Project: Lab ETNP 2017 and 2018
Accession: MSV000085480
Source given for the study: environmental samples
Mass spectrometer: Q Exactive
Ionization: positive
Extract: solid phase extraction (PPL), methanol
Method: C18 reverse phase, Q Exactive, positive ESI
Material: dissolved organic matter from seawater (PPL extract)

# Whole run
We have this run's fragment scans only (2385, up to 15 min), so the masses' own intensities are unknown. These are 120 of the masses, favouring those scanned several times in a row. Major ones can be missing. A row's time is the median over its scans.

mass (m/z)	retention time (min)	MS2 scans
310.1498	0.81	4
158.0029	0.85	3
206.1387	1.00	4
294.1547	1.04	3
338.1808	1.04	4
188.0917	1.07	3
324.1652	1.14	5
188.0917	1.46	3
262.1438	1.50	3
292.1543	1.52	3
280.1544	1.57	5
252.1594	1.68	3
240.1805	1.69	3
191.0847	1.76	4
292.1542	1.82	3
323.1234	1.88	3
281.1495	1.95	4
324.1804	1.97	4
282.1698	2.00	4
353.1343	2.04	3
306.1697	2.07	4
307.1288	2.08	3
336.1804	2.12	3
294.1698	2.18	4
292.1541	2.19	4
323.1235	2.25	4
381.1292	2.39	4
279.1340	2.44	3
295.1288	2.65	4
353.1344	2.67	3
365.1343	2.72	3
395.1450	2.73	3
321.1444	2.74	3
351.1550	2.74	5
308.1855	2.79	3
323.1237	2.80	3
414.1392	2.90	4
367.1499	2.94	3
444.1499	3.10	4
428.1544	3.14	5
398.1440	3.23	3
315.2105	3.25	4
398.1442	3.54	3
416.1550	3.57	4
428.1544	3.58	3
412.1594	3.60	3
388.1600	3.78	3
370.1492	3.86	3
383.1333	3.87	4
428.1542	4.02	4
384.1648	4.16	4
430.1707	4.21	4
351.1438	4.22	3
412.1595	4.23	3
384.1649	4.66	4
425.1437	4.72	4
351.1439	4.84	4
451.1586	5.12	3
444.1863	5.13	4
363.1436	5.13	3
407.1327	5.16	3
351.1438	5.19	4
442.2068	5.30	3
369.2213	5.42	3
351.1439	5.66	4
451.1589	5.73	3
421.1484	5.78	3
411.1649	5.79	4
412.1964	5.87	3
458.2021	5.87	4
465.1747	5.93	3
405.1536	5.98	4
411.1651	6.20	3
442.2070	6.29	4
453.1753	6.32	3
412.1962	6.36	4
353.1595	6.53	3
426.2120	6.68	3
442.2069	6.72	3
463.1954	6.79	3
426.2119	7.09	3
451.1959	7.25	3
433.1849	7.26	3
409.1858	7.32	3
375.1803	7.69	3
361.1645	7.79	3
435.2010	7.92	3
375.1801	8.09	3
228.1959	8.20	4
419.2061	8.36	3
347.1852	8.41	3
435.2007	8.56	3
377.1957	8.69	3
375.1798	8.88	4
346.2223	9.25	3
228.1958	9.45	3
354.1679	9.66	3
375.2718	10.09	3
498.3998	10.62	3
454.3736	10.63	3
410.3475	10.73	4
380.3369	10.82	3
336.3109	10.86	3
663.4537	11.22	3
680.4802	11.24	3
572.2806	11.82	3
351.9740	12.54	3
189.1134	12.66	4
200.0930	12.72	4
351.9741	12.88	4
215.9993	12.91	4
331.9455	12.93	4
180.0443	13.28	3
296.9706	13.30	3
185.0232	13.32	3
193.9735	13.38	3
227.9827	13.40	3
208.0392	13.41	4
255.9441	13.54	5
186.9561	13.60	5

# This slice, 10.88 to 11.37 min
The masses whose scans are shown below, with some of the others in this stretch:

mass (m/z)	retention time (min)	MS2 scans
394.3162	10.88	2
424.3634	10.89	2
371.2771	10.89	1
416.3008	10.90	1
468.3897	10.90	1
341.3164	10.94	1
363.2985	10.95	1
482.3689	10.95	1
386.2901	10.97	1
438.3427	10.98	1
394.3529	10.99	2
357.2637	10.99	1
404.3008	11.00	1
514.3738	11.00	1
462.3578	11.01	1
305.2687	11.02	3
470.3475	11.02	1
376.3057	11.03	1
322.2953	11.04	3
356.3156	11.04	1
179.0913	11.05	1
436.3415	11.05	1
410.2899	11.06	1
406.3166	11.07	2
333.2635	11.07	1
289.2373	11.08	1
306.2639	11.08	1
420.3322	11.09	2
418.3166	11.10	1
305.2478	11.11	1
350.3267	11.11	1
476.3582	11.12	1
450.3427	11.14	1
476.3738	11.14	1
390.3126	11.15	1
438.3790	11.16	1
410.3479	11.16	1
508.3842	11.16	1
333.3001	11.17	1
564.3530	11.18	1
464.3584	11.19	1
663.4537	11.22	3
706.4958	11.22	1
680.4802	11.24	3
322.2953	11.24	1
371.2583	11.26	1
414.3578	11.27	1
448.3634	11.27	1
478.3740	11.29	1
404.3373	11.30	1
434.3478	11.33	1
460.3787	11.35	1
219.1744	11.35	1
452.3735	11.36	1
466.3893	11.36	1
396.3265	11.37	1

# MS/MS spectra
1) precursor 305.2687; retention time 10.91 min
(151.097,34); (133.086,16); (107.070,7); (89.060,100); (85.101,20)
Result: Composition C17H37O4+; not identified further. Likely class: Organooxygen compounds.
Peak formulas, by exact mass: 151.097 C6H15O4+ | 107.070 C4H11O3+ | 85.101 C6H13+

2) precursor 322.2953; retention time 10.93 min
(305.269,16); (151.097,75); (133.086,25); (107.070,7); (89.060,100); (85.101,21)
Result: Tentatively 2-[2-(2-undecoxyethoxy)ethoxy]ethanol, CCCCCCCCCCCOCCOCCOCCO or a related isomer (C17H36O4, [M+NH4]+).
Peak formulas, by exact mass: 305.269 C17H37O4+ (NH3 lost) | 151.097 C6H15O4+ | 107.070 C4H11O3+ | 85.101 C6H13+

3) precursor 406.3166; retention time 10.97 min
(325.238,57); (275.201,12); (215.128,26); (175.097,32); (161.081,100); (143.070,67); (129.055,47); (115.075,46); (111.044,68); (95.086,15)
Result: Likely formula C21H40O6 ([M+NH4]+, ion C21H44NO6+).
Peak formulas, by exact mass: 325.238 C19H33O4+ | 275.201 C18H27O2+ | 215.128 C11H19O4+ | 175.097 C8H15O4+ | 161.081 C7H13O4+ | 143.070 C7H11O3+ | 129.055 C6H9O3+ | 115.075 C6H11O2+ | 111.044 C6H7O2+ | 95.086 C7H11+

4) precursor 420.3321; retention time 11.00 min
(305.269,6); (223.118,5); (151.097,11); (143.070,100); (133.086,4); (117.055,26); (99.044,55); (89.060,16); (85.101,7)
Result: Likely formula C22H42O6 ([M+NH4]+, ion C22H46NO6+).
Peak formulas, by exact mass: 305.269 C17H37O4+ | 223.118 C9H19O6+ | 151.097 C6H15O4+ | 143.070 C7H11O3+ | 117.055 C5H9O3+ | 99.044 C5H7O2+ | 85.101 C6H13+

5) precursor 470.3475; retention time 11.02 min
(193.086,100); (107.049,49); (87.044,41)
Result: Best ion formula, uncertain: C26H48NO6+.
Peak formulas, by exact mass: 193.086 C11H13O3+ | 107.049 C7H7O+ | 87.044 C4H7O2+

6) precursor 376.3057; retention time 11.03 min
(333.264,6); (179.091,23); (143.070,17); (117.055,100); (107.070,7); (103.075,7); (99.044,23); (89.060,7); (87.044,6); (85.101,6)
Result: Best ion formula, uncertain: C20H42NO5+.
Peak formulas, by exact mass: 333.264 C18H37O5+ (C2H5N lost) | 179.091 C7H15O5+ | 143.070 C7H11O3+ | 117.055 C5H9O3+ | 107.070 C4H11O3+ | 103.075 C5H11O2+ | 99.044 C5H7O2+ | 87.044 C4H7O2+ | 85.101 C6H13+

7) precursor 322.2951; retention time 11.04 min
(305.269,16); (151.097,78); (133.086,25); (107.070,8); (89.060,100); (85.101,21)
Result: Tentatively 2-[2-(2-undecoxyethoxy)ethoxy]ethanol, CCCCCCCCCCCOCCOCCOCCO or a related isomer (C17H36O4, [M+NH4]+).
Peak formulas, by exact mass: 305.269 C17H37O4+ (NH3 lost) | 151.097 C6H15O4+ | 107.070 C4H11O3+ | 85.101 C6H13+

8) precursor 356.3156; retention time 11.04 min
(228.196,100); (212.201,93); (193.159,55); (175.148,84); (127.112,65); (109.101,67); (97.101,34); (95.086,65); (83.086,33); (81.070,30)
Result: Composition C21H42NO3+; not identified further.
Peak formulas, by exact mass: 228.196 C13H26NO2+ | 212.201 C13H26NO+ | 193.159 C13H21O+ | 175.148 C13H19+ | 127.112 C8H15O+ | 109.101 C8H13+ | 97.101 C7H13+ | 95.086 C7H11+ | 83.086 C6H11+ | 81.070 C6H9+

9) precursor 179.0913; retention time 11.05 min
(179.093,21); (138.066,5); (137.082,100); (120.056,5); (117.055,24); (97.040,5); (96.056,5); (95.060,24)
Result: Best ion formula, uncertain: C7H15O5+. The call may need more than this one scan.

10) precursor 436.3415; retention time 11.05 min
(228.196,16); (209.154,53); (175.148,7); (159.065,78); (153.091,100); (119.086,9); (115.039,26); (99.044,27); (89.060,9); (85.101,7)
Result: Best ion formula, uncertain: C26H46NO4+.
Peak formulas, by exact mass: 228.196 C13H26NO2+ | 209.154 C13H21O2+ | 175.148 C13H19+ | 159.065 C7H11O4+ | 153.091 C9H13O2+ | 119.086 C9H11+ | 115.039 C5H7O3+ | 99.044 C5H7O2+ | 85.101 C6H13+

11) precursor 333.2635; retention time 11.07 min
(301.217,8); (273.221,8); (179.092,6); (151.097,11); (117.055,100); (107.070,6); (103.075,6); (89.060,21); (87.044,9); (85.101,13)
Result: Likely formula C18H36O5 ([M+H]+, ion C18H37O5+).
Peak formulas, by exact mass: 179.092 C7H15O5+ | 151.097 C6H15O4+ | 117.055 C5H9O3+ | 107.070 C4H11O3+ | 103.075 C5H11O2+ | 87.044 C4H7O2+ | 85.101 C6H13+

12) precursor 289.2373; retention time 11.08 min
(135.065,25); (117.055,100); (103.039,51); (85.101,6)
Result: Likely formula C16H32O4 ([M+H]+, ion C16H33O4+).
Peak formulas, by exact mass: 135.065 C5H11O4+ | 117.055 C5H9O3+ | 103.039 C4H7O3+ | 85.101 C6H13+

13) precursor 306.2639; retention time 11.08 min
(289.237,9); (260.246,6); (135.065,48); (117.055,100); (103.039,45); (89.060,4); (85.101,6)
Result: Appears at about the same time as scan 12, and together they fit one molecule, C16H32O4, as [M+H]+ there and [M+NH4]+ here. The ion is then C16H36NO4+.
Peak formulas, by exact mass: 289.237 C16H33O4+ (NH3 lost) | 135.065 C5H11O4+ | 117.055 C5H9O3+ | 103.039 C4H7O3+ | 85.101 C6H13+

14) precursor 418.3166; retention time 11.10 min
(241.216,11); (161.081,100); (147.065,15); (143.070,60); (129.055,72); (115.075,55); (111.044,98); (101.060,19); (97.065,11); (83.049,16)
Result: Likely formula C22H40O6 ([M+NH4]+, ion C22H44NO6+).
Peak formulas, by exact mass: 241.216 C15H29O2+ | 161.081 C7H13O4+ | 147.065 C6H11O4+ | 143.070 C7H11O3+ | 129.055 C6H9O3+ | 115.075 C6H11O2+ | 111.044 C6H7O2+ | 101.060 C5H9O2+ | 97.065 C6H9O+ | 83.049 C5H7O+

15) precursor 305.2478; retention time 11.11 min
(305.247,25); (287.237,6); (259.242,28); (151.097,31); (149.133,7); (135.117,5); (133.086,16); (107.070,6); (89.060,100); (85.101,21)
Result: Likely formula C20H32O2 ([M+H]+, ion C20H33O2+).
Peak formulas, by exact mass: 305.247 precursor | 287.237 C20H31O+ (H2O lost) | 259.242 C19H31+ (CH2O2 lost) | 149.133 C11H17+ | 135.117 C10H15+ | 85.101 C6H13+
Chance of each structure for C20H32O2 [M+H]+: 8-Abietenic acid, CC(C)C1CCC2=C(CCC3C(C)(C(=O)O)CCCC23C)C1 8% | Dihydroisopimaric acid, CCC1(C)CCC2C(=CCC3C(C)(C(=O)O)CCCC23C)C1 5% | none of these 87%

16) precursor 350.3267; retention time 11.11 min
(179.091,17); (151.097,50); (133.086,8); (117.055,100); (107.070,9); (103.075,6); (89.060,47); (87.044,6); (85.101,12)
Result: Likely formula C19H40O4 ([M+NH4]+, ion C19H44NO4+).
Peak formulas, by exact mass: 151.097 C6H15O4+ | 117.055 C5H9O3+ | 107.070 C4H11O3+ | 103.075 C5H11O2+ | 87.044 C4H7O2+ | 85.101 C6H13+
Chance of each structure for C19H40O4 [M+NH4]+: 2-[2-(2-tridecoxyethoxy)ethoxy]ethanol, CCCCCCCCCCCCCOCCOCCOCCO 48% | none of these 52%

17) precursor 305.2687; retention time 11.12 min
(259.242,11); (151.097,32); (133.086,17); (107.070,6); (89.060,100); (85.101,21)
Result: Likely 2-[2-(2-undecoxyethoxy)ethoxy]ethanol, CCCCCCCCCCCOCCOCCOCCO or a close isomer (C17H36O4, [M+H]+).
Peak formulas, by exact mass: 151.097 C6H15O4+ | 107.070 C4H11O3+ | 85.101 C6H13+

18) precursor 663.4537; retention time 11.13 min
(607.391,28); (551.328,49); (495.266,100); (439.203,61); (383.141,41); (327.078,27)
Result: Likely Tris(2,4-di-tert-butylphenyl)phosphate, CC(C)(C)c1ccc(OP(=O)(Oc2ccc(C(C)(C)C)cc2C(C)(C)C)Oc2ccc(C(C)(C)C)cc2C(C)(C)C)c(C(C)(C)C)c1 (C42H63O4P, [M+H]+).
Peak formulas, by exact mass: 607.391 C38H56O4P+ (C4H8 lost) | 551.328 C34H48O4P+ | 495.266 C30H40O4P+ | 439.203 C26H32O4P+ | 383.141 C22H24O4P+ | 327.078 C18H16O4P+
Chance of each structure for C42H63O4P [M+H]+: Tris(2,4-di-tert-butylphenyl)phosphate, CC(C)(C)c1ccc(OP(=O)(Oc2ccc(C(C)(C)C)cc2C(C)(C)C)Oc2ccc(C(C)(C)C)cc2C(C)(C)C)c(C(C)(C)C)c1 77% | tris(3,5-ditert-butylphenyl) phosphate, CC(C)(C)c1cc(OP(=O)(Oc2cc(C(C)(C)C)cc(C(C)(C)C)c2)Oc2cc(C(C)(C)C)cc(C(C)(C)C)c2)cc(C(C)(C)C)c1 4% | none of these 19%

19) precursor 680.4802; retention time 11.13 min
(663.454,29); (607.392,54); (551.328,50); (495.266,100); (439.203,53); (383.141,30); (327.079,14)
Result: Comes out with scan 18, and the two masses fit one molecule, C42H63O4P, as [M+H]+ there and [M+NH4]+ here. Likely Tris(2,4-di-tert-butylphenyl)phosphate, CC(C)(C)c1ccc(OP(=O)(Oc2ccc(C(C)(C)C)cc2C(C)(C)C)Oc2ccc(C(C)(C)C)cc2C(C)(C)C)c(C(C)(C)C)c1 (C42H63O4P, [M+NH4]+).
Peak formulas, by exact mass: 663.454 C42H64O4P+ (NH3 lost) | 607.392 C38H56O4P+ (C4H11N lost) | 551.328 C34H48O4P+ | 495.266 C30H40O4P+ | 439.203 C26H32O4P+ | 383.141 C22H24O4P+ | 327.079 C18H16O4P+
Chance of each structure for C42H63O4P [M+NH4]+: Tris(2,4-di-tert-butylphenyl)phosphate, CC(C)(C)c1ccc(OP(=O)(Oc2ccc(C(C)(C)C)cc2C(C)(C)C)Oc2ccc(C(C)(C)C)cc2C(C)(C)C)c(C(C)(C)C)c1 84% | none of these 16%

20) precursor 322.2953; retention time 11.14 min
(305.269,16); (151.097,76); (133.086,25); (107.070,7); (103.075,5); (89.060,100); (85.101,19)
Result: Tentatively 2-[2-(2-undecoxyethoxy)ethoxy]ethanol, CCCCCCCCCCCOCCOCCOCCO or a related isomer (C17H36O4, [M+NH4]+).
Peak formulas, by exact mass: 305.269 C17H37O4+ (NH3 lost) | 151.097 C6H15O4+ | 107.070 C4H11O3+ | 103.075 C5H11O2+ | 85.101 C6H13+

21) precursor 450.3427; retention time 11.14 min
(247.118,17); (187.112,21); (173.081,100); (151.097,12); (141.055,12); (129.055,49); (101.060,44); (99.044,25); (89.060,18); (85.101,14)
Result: Likely formula C23H44O7 ([M+NH4]+, ion C23H48NO7+).
Peak formulas, by exact mass: 247.118 C11H19O6+ | 187.112 C13H15O+ | 173.081 C8H13O4+ | 151.097 C6H15O4+ | 141.055 C7H9O3+ | 129.055 C6H9O3+ | 101.060 C5H9O2+ | 99.044 C5H7O2+ | 89.060 C4H9O2+ | 85.101 C6H13+

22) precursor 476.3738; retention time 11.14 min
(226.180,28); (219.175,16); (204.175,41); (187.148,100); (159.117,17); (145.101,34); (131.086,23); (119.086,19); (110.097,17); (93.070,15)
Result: Composition C29H50NO4+; not identified further.
Peak formulas, by exact mass: 226.180 C13H24NO2+ | 219.175 C15H23O+ | 204.175 C14H22N+ | 187.148 C14H19+ | 159.117 C12H15+ | 145.101 C11H13+ | 131.086 C10H11+ | 119.086 C9H11+ | 110.097 C7H12N+ | 93.070 C7H9+

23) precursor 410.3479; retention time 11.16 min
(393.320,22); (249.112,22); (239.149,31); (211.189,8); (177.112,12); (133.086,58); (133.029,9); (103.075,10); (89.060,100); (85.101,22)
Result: Tentatively 2-[2-[2-[2-(2-undecoxyethoxy)ethoxy]ethoxy]ethoxy]ethanol, CCCCCCCCCCCOCCOCCOCCOCCOCCO or a related isomer (C21H44O6, [M+NH4]+).
Peak formulas, by exact mass: 393.320 C21H45O6+ (NH3 lost) | 239.149 C10H23O6+ | 103.075 C5H11O2+ | 85.101 C6H13+

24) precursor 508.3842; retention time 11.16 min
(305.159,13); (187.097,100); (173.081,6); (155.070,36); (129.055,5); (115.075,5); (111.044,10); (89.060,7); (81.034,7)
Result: Tentatively CCCCCCCCCCCCOCCOCCOCCOCCOC(=O)CCCCC(=O)O or a related isomer (C26H50O8, [M+NH4]+).
Peak formulas, by exact mass: 187.097 C9H15O4+ | 173.081 C8H13O4+ | 155.070 C8H11O3+ | 129.055 C6H9O3+ | 115.075 C6H11O2+ | 111.044 C6H7O2+ | 89.060 C4H9O2+ | 81.034 C5H5O+

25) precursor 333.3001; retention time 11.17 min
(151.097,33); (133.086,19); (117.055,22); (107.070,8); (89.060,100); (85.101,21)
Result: Comes out with scan 16, and the two masses fit one molecule, C19H40O4, as [M+NH4]+ there and [M+H]+ here. The ion is then C19H41O4+.
Peak formulas, by exact mass: 151.097 C6H15O4+ | 107.070 C4H11O3+ | 85.101 C6H13+

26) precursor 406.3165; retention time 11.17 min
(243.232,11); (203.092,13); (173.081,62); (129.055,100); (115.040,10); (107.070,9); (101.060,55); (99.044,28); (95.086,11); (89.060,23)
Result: Likely formula C21H40O6 ([M+NH4]+, ion C21H44NO6+). This scan alone may not settle the call.
Peak formulas, by exact mass: 243.232 C15H31O2+ | 203.092 C9H15O5+ | 173.081 C8H13O4+ | 129.055 C6H9O3+ | 115.040 C5H7O3+ | 107.070 C4H11O3+ | 101.060 C5H9O2+ | 99.044 C5H7O2+ | 95.086 C7H11+

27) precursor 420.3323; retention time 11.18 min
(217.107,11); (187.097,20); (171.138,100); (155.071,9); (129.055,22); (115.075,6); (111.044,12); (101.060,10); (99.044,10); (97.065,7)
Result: Likely formula C22H42O6 ([M+NH4]+, ion C22H46NO6+). This scan alone may not settle the call.
Peak formulas, by exact mass: 217.107 C10H17O5+ | 187.097 C9H15O4+ | 171.138 C10H19O2+ | 155.071 C8H11O3+ | 129.055 C6H9O3+ | 115.075 C6H11O2+ | 111.044 C6H7O2+ | 101.060 C5H9O2+ | 99.044 C5H7O2+ | 97.065 C6H9O+
Chance of each structure for C22H42O6 [M+NH4]+: CCCCCCCCOC(=O)CCCCC(=O)OCCOCCOCCCC (in silico) 9% | CCCCOCCOCCOC(=O)CCCCC(=O)OCC(CC)CCCC 3% | none of these 88%

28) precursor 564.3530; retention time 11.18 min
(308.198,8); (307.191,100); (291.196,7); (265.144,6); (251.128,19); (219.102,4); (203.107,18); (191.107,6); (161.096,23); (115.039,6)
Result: Best ion formula, uncertain: C31H50NO8+. This scan alone may not settle the call.
Peak formulas, by exact mass: 307.191 C18H27O4+ | 291.196 C18H27O3+ | 265.144 C15H21O4+ | 251.128 C14H19O4+ | 219.102 C13H15O3+ | 203.107 C13H15O2+ | 191.107 C12H15O2+ | 161.096 C11H13O+ | 115.039 C5H7O3+

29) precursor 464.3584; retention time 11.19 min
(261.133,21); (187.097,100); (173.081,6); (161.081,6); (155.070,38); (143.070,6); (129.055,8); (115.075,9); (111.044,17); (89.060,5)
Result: Likely formula C24H46O7 ([M+NH4]+, ion C24H50NO7+).
Peak formulas, by exact mass: 187.097 C9H15O4+ | 173.081 C8H13O4+ | 161.081 C7H13O4+ | 155.070 C8H11O3+ | 143.070 C7H11O3+ | 129.055 C6H9O3+ | 115.075 C6H11O2+ | 111.044 C6H7O2+
Chance of each structure for C24H46O7 [M+NH4]+: CCCCCCCCCCCOCCOCCOCCOC(=O)CCCCCC(=O)O (in silico) 13% | 6-[2-[2-(2-dodecoxyethoxy)ethoxy]ethoxy]-6-oxohexanoic acid, CCCCCCCCCCCCOCCOCCOCCOC(=O)CCCCC(=O)O 6% | none of these 81%

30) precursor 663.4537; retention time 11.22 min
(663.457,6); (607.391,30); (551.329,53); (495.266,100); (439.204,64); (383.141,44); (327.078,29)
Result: Likely Tris(2,4-di-tert-butylphenyl)phosphate, CC(C)(C)c1ccc(OP(=O)(Oc2ccc(C(C)(C)C)cc2C(C)(C)C)Oc2ccc(C(C)(C)C)cc2C(C)(C)C)c(C(C)(C)C)c1 (C42H63O4P, [M+H]+). Likely class: Organic phosphoric acids and derivatives.
Peak formulas, by exact mass: 663.457 precursor | 607.391 C38H56O4P+ (C4H8 lost) | 551.329 C34H48O4P+ | 495.266 C30H40O4P+ | 439.204 C26H32O4P+ | 383.141 C22H24O4P+ | 327.078 C18H16O4P+
Chance of each structure for C42H63O4P [M+H]+: Tris(2,4-di-tert-butylphenyl)phosphate, CC(C)(C)c1ccc(OP(=O)(Oc2ccc(C(C)(C)C)cc2C(C)(C)C)Oc2ccc(C(C)(C)C)cc2C(C)(C)C)c(C(C)(C)C)c1 77% | tris(3,5-ditert-butylphenyl) phosphate, CC(C)(C)c1cc(OP(=O)(Oc2cc(C(C)(C)C)cc(C(C)(C)C)c2)Oc2cc(C(C)(C)C)cc(C(C)(C)C)c2)cc(C(C)(C)C)c1 4% | none of these 19%

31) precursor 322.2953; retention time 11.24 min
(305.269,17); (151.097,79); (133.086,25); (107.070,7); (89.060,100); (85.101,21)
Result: Tentatively 2-[2-(2-undecoxyethoxy)ethoxy]ethanol, CCCCCCCCCCCOCCOCCOCCO or a related isomer (C17H36O4, [M+NH4]+).
Peak formulas, by exact mass: 305.269 C17H37O4+ (NH3 lost) | 151.097 C6H15O4+ | 107.070 C4H11O3+ | 85.101 C6H13+

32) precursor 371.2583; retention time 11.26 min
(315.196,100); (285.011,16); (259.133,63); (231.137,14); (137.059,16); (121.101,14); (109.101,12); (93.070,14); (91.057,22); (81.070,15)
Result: Composition C24H35O3+; not identified further.
Peak formulas, by exact mass: 315.196 C20H27O3+ (C4H8 lost) | 259.133 C16H19O3+ | 231.137 C15H19O2+ | 137.059 C8H9O2+ | 121.101 C9H13+ | 109.101 C8H13+ | 93.070 C7H9+ | 81.070 C6H9+

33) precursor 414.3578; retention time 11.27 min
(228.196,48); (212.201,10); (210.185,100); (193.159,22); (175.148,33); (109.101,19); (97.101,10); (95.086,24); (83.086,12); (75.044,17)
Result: Best ion formula, uncertain: C24H48NO4+.
Peak formulas, by exact mass: 228.196 C13H26NO2+ | 212.201 C13H26NO+ | 210.185 C13H24NO+ | 193.159 C13H21O+ | 175.148 C13H19+ | 109.101 C8H13+ | 97.101 C7H13+ | 95.086 C7H11+ | 83.086 C6H11+ | 75.044 C3H7O2+

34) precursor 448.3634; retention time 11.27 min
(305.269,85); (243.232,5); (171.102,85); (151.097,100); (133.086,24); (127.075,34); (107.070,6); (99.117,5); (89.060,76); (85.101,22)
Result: Likely formula C24H46O6 ([M+NH4]+, ion C24H50NO6+).
Peak formulas, by exact mass: 305.269 C17H37O4+ | 243.232 C15H31O2+ | 171.102 C9H15O3+ | 151.097 C6H15O4+ | 127.075 C7H11O2+ | 107.070 C4H11O3+ | 99.117 C7H15+ | 85.101 C6H13+

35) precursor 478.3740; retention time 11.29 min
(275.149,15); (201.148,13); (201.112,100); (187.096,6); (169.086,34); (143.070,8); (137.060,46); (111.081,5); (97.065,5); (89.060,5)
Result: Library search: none. Formula candidates: C25H52NO7+, score 0.80. The first would be C25H48O7 as [M+NH4]+. Assuming C25H52NO7+: fragment formulas: 201.148 C11H21O3+, 201.112 C10H17O4+, 187.096 C9H15O4+, 169.086 C9H13O3+, 143.070 C7H11O3+, 137.060 C8H9O2+, 111.081 C7H11O+, 97.065 C6H9O+.

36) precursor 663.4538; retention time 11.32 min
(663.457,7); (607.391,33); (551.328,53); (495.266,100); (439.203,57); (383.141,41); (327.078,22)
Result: Putatively Tris(2,4-di-tert-butylphenyl)phosphate (C42H63O4P, [M+H]+): c1(OP(=O)(Oc2ccc(C(C)(C)C)cc2C(C)(C)C)Oc2ccc(C(C)(C)C)cc2C(C)(C)C)ccc(C(C)(C)C)cc1C(C)(C)C.
Peak formulas, by exact mass: 663.457 precursor | 607.391 C38H56O4P+ (C4H8 lost) | 551.328 C34H48O4P+ | 495.266 C30H40O4P+ | 439.203 C26H32O4P+ | 383.141 C22H24O4P+

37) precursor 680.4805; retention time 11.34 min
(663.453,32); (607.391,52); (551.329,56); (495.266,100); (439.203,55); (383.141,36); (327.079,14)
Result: This mass peaks at the same time as that of scan 18, and the two masses fit one molecule, C42H63O4P, as [M+H]+ there and [M+NH4]+ here. Likely Tris(2,4-di-tert-butylphenyl)phosphate, CC(C)(C)c1ccc(OP(=O)(Oc2ccc(C(C)(C)C)cc2C(C)(C)C)Oc2ccc(C(C)(C)C)cc2C(C)(C)C)c(C(C)(C)C)c1 (C42H63O4P, [M+NH4]+).
Peak formulas, by exact mass: 663.453 C42H64O4P+ (NH3 lost) | 607.391 C38H56O4P+ (C4H11N lost) | 551.329 C34H48O4P+ | 495.266 C30H40O4P+ | 439.203 C26H32O4P+ | 383.141 C22H24O4P+
Chance of each structure for C42H63O4P [M+NH4]+: Tris(2,4-di-tert-butylphenyl)phosphate, CC(C)(C)c1ccc(OP(=O)(Oc2ccc(C(C)(C)C)cc2C(C)(C)C)Oc2ccc(C(C)(C)C)cc2C(C)(C)C)c(C(C)(C)C)c1 84% | none of these 16%

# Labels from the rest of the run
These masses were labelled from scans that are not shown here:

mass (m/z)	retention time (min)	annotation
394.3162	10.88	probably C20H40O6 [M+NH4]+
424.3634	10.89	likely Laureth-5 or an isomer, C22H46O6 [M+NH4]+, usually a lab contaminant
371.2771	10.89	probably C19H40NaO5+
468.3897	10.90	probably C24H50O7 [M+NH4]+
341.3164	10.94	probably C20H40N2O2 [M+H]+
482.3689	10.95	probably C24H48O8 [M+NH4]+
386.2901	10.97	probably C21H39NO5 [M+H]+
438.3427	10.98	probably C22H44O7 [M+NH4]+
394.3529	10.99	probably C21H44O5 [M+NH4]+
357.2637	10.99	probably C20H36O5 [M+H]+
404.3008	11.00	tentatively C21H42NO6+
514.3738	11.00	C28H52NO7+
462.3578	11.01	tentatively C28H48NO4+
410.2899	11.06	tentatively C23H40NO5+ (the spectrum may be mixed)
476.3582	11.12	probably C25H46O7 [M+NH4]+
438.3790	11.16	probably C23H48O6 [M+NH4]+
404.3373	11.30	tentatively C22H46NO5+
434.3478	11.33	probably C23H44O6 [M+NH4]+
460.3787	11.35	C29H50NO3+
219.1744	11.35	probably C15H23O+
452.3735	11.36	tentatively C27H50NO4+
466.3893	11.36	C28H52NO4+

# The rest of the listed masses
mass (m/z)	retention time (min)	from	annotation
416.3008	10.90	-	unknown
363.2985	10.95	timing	probably [M+Na]+ of the molecule that gives 341.3164 (C20H40N2O2)
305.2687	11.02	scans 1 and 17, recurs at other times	likely 2-[2-(2-undecoxyethoxy)ethoxy]ethanol or an isomer, C17H36O4 [M+H]+, usually a lab contaminant (perhaps background, or a peak's tail)
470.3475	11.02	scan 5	tentatively C26H48NO6+
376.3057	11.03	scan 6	tentatively C20H42NO5+
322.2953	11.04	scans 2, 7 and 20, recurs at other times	tentatively 2-[2-(2-undecoxyethoxy)ethoxy]ethanol or an isomer, C17H36O4 [M+NH4]+, usually a lab contaminant (perhaps background, or a peak's tail)
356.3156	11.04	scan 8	C21H42NO3+
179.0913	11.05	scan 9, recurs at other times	tentatively C7H15O5+ (perhaps background, or a peak's tail)
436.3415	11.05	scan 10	tentatively C26H46NO4+
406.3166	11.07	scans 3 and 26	probably C21H40O6 [M+NH4]+
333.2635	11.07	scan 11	probably C18H36O5 [M+H]+
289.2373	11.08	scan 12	probably C16H32O4 [M+H]+
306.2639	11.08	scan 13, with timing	probably [M+NH4]+ of the molecule that gives 289.2373 (C16H32O4)
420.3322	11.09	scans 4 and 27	probably C22H42O6 [M+NH4]+
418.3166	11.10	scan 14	probably C22H40O6 [M+NH4]+
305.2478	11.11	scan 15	probably C20H32O2 [M+H]+
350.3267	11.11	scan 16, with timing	probably [M+NH4]+ of the molecule that gives 333.3001 (C19H40O4)
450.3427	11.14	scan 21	probably C23H44O7 [M+NH4]+
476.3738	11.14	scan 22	C29H50NO4+
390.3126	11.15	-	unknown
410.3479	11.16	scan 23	tentatively 2-[2-[2-[2-(2-undecoxyethoxy)ethoxy]ethoxy]ethoxy]ethanol or an isomer, C21H44O6 [M+NH4]+, usually a lab contaminant
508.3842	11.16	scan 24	tentatively CCCCCCCCCCCCOCCOCCOCCOCCOC(=O)CCCCC(=O)O or an isomer, C26H50O8 [M+NH4]+, usually a lab contaminant
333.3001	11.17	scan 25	probably C19H40O4 [M+H]+
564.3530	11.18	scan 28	tentatively C31H50NO8+
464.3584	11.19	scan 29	probably C24H46O7 [M+NH4]+
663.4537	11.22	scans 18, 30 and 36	likely Tris(2,4-di-tert-butylphenyl)phosphate, C42H63O4P [M+H]+, usually a lab contaminant
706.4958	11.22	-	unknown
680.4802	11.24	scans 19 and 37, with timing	probably [M+NH4]+ of the molecule that gives 663.4537 (likely Tris(2,4-di-tert-butylphenyl)phosphate), usually a lab contaminant
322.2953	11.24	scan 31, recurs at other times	tentatively 2-[2-(2-undecoxyethoxy)ethoxy]ethanol or an isomer, C17H36O4 [M+NH4]+, usually a lab contaminant (perhaps background, or a peak's tail)
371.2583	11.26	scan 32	C24H35O3+
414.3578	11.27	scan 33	tentatively C24H48NO4+
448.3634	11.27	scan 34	probably C24H46O6 [M+NH4]+
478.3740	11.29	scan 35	unknown
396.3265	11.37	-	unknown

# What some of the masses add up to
- At 10.94 min, 2 masses probably come from one molecule, C20H40N2O2: 341.3164 [M+H]+ and 363.2985 [M+Na]+.
- At 11.08 min, 2 masses probably come from one molecule, C16H32O4: 289.2373 [M+H]+ and 306.2639 [M+NH4]+.
- At 11.17 min, 2 masses probably come from one molecule, C19H40O4: 333.3001 [M+H]+ and 350.3267 [M+NH4]+.
- At 11.22 min, 2 masses probably come from one molecule, likely Tris(2,4-di-tert-butylphenyl)phosphate (C42H63O4P), usually a lab contaminant: 663.4537 [M+H]+ and 680.4802 [M+NH4]+.